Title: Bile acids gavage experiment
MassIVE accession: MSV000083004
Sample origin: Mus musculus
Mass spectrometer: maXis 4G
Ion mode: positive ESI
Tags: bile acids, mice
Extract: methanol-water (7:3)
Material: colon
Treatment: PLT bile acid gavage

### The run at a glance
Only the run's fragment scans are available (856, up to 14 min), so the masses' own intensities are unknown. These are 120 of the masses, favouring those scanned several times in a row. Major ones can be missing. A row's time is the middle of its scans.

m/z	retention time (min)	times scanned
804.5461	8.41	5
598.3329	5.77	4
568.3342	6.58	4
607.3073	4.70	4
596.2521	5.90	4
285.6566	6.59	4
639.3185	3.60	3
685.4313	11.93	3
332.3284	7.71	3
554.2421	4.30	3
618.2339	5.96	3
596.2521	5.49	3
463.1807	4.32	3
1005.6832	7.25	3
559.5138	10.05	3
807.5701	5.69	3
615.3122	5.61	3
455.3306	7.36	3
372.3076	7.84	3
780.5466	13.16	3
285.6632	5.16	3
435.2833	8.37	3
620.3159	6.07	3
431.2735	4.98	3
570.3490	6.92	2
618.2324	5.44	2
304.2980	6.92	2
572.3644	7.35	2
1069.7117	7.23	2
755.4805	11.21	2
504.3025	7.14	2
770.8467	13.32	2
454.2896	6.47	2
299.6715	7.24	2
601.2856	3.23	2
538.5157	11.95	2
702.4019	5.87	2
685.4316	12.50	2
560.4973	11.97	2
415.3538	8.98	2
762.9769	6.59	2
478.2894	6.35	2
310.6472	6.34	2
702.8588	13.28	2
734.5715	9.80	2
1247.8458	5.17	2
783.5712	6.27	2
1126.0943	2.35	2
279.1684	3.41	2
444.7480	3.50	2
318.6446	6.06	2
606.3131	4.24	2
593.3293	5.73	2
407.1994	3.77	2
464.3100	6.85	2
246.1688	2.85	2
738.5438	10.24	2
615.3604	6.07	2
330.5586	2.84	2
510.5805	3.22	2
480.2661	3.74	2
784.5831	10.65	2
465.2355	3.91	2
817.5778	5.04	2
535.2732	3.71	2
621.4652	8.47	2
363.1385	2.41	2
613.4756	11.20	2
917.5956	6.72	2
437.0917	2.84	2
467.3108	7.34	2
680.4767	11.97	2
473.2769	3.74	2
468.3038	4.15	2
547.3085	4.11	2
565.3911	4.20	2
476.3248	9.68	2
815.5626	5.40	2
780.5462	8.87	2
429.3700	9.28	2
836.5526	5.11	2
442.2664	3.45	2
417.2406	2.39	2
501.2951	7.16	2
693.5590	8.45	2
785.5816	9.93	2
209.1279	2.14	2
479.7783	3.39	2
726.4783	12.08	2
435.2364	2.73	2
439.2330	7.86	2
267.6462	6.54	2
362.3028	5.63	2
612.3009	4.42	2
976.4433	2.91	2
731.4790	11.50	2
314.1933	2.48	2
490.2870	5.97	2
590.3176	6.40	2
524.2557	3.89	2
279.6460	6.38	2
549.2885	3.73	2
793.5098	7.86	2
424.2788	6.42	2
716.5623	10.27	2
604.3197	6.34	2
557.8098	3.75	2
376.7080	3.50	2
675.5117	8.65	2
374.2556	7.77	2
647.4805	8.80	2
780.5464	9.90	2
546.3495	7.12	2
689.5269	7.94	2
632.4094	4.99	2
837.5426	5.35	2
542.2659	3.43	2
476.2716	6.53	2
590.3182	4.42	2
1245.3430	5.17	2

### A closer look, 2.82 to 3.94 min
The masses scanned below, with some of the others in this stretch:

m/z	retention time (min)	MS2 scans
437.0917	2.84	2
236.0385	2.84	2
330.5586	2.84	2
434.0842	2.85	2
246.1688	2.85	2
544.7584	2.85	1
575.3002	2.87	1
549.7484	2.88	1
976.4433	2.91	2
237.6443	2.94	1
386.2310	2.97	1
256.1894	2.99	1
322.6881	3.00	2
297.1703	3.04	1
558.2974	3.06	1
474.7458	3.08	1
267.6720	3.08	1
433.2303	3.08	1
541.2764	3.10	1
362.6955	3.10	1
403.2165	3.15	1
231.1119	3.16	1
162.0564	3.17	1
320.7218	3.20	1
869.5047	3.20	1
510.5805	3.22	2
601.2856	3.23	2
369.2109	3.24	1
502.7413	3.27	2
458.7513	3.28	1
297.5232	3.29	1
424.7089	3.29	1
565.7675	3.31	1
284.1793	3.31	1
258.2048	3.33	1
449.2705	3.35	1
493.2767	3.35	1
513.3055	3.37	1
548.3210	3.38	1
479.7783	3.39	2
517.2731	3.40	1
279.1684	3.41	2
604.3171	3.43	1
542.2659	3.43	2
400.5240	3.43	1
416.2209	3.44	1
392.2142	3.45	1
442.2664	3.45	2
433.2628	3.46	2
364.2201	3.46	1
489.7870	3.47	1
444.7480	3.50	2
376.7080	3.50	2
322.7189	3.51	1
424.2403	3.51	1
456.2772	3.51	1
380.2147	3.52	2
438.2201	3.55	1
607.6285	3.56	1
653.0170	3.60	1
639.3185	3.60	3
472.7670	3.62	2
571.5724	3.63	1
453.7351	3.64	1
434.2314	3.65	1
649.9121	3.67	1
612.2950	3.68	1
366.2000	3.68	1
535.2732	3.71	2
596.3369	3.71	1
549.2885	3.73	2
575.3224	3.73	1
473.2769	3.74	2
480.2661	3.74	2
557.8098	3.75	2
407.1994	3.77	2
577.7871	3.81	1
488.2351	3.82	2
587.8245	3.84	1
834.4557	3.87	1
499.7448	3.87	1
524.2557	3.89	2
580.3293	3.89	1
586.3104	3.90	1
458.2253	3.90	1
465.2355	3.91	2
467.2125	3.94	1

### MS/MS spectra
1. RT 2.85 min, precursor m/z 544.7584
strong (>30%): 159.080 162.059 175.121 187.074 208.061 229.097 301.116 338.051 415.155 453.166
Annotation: Low-mass fragments fit 159.080 C11H11O+.

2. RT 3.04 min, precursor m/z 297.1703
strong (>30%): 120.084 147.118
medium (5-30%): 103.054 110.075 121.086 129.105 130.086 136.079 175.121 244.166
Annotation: Low-mass fragments fit 130.086 C6H12NO2+, 103.054 C8H7+.

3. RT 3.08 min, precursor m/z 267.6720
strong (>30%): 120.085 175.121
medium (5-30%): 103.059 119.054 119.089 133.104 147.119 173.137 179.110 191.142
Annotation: No annotation.

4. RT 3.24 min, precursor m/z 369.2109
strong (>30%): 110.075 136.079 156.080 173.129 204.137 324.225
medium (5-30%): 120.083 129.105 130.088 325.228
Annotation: Tentative composition C17H29N4O5+. This ion alone may not settle the call. Much of the strong signal is not assigned to this ion.

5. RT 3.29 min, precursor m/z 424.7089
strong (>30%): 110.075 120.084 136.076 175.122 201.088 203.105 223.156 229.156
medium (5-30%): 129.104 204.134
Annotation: Low-mass fragments fit 136.076 C8H10NO+. Possible markers: 136.076 (tyrosine immonium).

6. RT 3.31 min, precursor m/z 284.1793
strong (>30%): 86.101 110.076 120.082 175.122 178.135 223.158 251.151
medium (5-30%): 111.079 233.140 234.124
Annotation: No confident match or formula.

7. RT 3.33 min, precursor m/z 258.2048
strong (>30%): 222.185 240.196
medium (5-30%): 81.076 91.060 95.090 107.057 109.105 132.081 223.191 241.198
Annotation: Losses from the precursor: H2O to 240.196, 2 H2O to 222.185. Assigned product ions: 240.196 C14H26NO2+, 222.185 C14H24NO+, 132.081 C9H10N+. Tentative composition C14H28NO3+.

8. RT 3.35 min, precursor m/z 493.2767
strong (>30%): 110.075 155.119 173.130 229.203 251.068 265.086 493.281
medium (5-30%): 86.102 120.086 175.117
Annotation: Ion formula C28H37N4O4+; adduct and structure open. This scan alone may not settle the call.

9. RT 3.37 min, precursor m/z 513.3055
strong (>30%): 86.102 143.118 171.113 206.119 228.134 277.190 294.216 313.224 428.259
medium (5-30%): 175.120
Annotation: Low-mass fragments fit 171.113 C8H15N2O2+, 143.118 C7H15N2O+.

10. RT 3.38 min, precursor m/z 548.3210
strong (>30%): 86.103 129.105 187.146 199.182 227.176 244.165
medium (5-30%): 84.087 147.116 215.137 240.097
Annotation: Tentative composition C27H50NO8S+. This spectrum alone may not be enough to confirm it. Much of the strong signal is not assigned to this ion.

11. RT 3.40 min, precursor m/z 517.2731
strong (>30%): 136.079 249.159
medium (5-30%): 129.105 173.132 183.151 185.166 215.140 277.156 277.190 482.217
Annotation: No confident match or formula.

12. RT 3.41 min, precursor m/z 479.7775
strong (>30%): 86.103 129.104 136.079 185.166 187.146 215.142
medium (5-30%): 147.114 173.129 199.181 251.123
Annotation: Low-mass fragments fit 173.129 C8H17N2O2+.

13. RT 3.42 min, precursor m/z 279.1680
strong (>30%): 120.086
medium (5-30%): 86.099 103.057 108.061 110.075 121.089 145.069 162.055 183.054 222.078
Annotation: Ion formula C15H23N2O3+; adduct and structure open. This scan alone may not settle the call. Much of the strong signal is not assigned to this ion.

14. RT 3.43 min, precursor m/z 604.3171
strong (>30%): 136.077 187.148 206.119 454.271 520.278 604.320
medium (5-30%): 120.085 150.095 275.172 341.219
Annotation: Unknown.

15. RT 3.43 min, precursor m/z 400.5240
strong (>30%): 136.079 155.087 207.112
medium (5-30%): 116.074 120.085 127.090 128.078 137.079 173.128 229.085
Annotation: No confident match or formula.

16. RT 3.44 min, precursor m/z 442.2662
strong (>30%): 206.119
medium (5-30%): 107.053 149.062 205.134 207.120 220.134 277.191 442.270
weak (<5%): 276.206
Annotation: Likely formula C25H35N3O4 ([M+H]+, ion C25H36N3O4+). Likely class: Phenols.
Ranked candidates for C25H35N3O4 [M+H]+:
- 11% NCCCCN(CCCNC(=O)CCc1ccc(O)cc1)C(=O)CCc1ccc(O)cc1 (in silico)
- 5% O=C(CCc1ccc(O)cc1)NCCCCNCCCNC(=O)CCc1ccc(O)cc1 (in silico)
- 84% none of these

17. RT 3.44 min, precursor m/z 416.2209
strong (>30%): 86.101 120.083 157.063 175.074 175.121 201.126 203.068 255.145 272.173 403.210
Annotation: No confident match or formula.

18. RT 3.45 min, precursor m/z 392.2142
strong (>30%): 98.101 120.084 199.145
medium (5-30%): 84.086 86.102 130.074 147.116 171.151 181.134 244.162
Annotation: No annotation.

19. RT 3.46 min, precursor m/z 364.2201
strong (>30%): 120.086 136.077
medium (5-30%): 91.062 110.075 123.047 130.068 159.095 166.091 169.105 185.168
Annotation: No confident match or formula.

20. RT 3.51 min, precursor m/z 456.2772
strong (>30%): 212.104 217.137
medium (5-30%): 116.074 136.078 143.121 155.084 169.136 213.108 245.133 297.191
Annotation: Tentative composition C21H38N5O6+. This scan alone may not settle the call.

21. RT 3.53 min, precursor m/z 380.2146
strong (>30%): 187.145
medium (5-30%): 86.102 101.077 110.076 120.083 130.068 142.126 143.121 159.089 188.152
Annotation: Likely formula C19H29N3O5 ([M+H]+, ion C19H30N3O5+). This scan alone may not settle the call.
Ranked candidates for C19H29N3O5 [M+H]+:
- 14% Thr-Leu-Phe, CC(C)CC(NC(=O)C(N)C(C)O)C(=O)NC(Cc1ccccc1)C(=O)O
- 7% Leu-Thr-Phe, CC(C)CC(N)C(=O)NC(C(=O)NC(Cc1ccccc1)C(=O)O)C(C)O
- 7% Thr-Ile-Phe, CCC(C)C(NC(=O)C(N)C(C)O)C(=O)NC(Cc1ccccc1)C(=O)O
- 5% Leu-Phe-Thr, CC(C)CC(N)C(=O)NC(Cc1ccccc1)C(=O)NC(C(=O)O)C(C)O
- 67% none of these

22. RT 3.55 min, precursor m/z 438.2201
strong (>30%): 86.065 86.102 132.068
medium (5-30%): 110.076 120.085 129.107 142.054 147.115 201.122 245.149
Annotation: Unassigned.

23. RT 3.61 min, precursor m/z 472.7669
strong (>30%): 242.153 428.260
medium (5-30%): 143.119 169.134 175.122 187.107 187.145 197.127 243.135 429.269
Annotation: Low-mass fragments fit 169.134 C9H17N2O+.

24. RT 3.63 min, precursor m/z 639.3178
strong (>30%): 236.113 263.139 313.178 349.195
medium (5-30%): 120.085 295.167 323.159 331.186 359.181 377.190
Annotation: Peaks explained: 349.195 C27H25+, 263.139 C14H19N2O3+, 236.113 C9H18NO6+. Likely formula C30H46N4O11 ([M+H]+, ion C30H47N4O11+). Likely class: Carboxylic acids and derivatives.
Ranked candidates for C30H46N4O11 [M+H]+:
- 9% CC(C)CC(NC(=O)C(NCC(=O)C(O)C(O)C(O)CO)C(C)O)C(=O)NC(Cc1ccccc1)C(=O)N1CCCC1C(=O)O (in silico)
- 9% CCC(C)C(NC(=O)C(NCC(=O)C(O)C(O)C(O)CO)C(C)O)C(=O)NC(Cc1ccccc1)C(=O)N1CCCC1C(=O)O (in silico)
- 82% none of these

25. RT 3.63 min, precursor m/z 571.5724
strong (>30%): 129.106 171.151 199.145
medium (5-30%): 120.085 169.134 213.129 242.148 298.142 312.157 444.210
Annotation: Low-mass fragments fit 169.134 C9H17N2O+.

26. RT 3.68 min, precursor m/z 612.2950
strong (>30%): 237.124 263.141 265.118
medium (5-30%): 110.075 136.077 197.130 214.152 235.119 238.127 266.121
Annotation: Tentative composition C26H42N7O10+. This spectrum alone may not be enough to confirm it.

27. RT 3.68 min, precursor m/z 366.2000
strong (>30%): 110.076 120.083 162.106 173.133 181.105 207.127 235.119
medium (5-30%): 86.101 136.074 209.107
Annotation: Ion formula C18H28N3O5+; adduct and structure open. This scan alone may not settle the call.

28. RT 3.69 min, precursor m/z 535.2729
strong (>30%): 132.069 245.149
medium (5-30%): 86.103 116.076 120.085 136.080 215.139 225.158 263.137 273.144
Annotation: Tentative composition C26H39N4O8+.

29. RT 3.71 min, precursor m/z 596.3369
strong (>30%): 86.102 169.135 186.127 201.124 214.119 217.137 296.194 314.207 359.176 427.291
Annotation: Unassigned.

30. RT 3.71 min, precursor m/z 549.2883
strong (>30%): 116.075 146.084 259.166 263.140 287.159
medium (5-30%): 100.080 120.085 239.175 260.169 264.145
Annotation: Tentative composition C27H41N4O8+.

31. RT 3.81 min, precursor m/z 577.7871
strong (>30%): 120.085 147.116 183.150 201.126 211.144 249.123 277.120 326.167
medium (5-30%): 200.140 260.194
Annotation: No annotation.

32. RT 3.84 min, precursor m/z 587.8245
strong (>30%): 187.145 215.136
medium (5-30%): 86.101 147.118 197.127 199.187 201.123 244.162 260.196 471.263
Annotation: Low-mass fragments fit 147.118 C11H15+.

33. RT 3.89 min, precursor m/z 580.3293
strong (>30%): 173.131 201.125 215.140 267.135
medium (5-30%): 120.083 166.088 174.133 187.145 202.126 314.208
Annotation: Tentative composition C28H46N5O8+. This scan alone may not settle the call.

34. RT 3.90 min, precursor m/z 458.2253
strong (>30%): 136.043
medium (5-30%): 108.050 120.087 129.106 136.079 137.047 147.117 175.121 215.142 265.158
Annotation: Low-mass fragments fit 147.117 C11H15+.

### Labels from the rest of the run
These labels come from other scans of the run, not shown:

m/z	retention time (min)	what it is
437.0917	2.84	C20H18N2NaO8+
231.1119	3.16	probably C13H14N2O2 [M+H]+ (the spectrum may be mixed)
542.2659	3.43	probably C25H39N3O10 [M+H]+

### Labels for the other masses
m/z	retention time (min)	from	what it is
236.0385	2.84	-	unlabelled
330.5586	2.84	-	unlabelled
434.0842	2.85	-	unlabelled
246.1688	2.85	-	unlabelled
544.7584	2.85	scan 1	unlabelled
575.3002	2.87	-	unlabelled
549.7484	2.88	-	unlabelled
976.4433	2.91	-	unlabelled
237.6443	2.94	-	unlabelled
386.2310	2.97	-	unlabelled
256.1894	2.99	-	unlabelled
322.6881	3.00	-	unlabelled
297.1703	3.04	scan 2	unlabelled
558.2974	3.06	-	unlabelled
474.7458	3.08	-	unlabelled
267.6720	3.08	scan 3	unlabelled
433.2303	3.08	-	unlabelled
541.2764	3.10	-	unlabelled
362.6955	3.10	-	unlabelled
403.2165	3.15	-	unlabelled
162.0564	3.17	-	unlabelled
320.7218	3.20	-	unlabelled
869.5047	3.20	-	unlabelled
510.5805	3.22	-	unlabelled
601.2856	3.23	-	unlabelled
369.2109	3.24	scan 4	tentatively C17H29N4O5+ (the spectrum may be mixed)
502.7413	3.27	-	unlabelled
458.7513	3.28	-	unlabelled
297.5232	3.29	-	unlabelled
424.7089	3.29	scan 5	unlabelled
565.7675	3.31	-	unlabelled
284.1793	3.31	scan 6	unlabelled
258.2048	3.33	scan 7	tentatively C14H28NO3+
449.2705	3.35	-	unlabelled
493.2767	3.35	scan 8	probably C28H37N4O4+
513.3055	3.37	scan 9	unlabelled
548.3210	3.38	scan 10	tentatively C27H50NO8S+ (the spectrum may be mixed)
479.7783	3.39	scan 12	unlabelled
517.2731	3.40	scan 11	unlabelled
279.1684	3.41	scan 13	probably C15H23N2O3+ (the spectrum may be mixed)
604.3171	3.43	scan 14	unlabelled
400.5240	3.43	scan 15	unlabelled
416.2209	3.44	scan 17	unlabelled
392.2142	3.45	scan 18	unlabelled
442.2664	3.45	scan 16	probably C25H35N3O4 [M+H]+
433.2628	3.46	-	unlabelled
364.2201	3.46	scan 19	unlabelled
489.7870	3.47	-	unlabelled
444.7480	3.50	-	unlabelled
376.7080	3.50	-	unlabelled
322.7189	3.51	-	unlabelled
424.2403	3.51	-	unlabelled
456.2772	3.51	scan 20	tentatively C21H38N5O6+
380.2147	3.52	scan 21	probably C19H29N3O5 [M+H]+
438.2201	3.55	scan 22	unlabelled
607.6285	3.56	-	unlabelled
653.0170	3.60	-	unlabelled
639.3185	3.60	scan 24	probably C30H46N4O11 [M+H]+
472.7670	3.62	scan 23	unlabelled
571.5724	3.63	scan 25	unlabelled
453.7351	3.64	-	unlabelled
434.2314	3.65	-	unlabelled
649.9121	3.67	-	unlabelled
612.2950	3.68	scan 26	tentatively C26H42N7O10+
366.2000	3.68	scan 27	probably C18H28N3O5+
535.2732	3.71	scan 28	tentatively C26H39N4O8+
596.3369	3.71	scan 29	unlabelled
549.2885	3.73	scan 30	tentatively C27H41N4O8+
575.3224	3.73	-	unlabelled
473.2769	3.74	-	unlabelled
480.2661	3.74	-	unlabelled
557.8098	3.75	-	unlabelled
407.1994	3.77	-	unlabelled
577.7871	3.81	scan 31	unlabelled
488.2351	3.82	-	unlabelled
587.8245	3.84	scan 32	unlabelled
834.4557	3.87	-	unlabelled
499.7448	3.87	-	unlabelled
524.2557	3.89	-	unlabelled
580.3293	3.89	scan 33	tentatively C28H46N5O8+
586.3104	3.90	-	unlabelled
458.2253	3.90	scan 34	unlabelled
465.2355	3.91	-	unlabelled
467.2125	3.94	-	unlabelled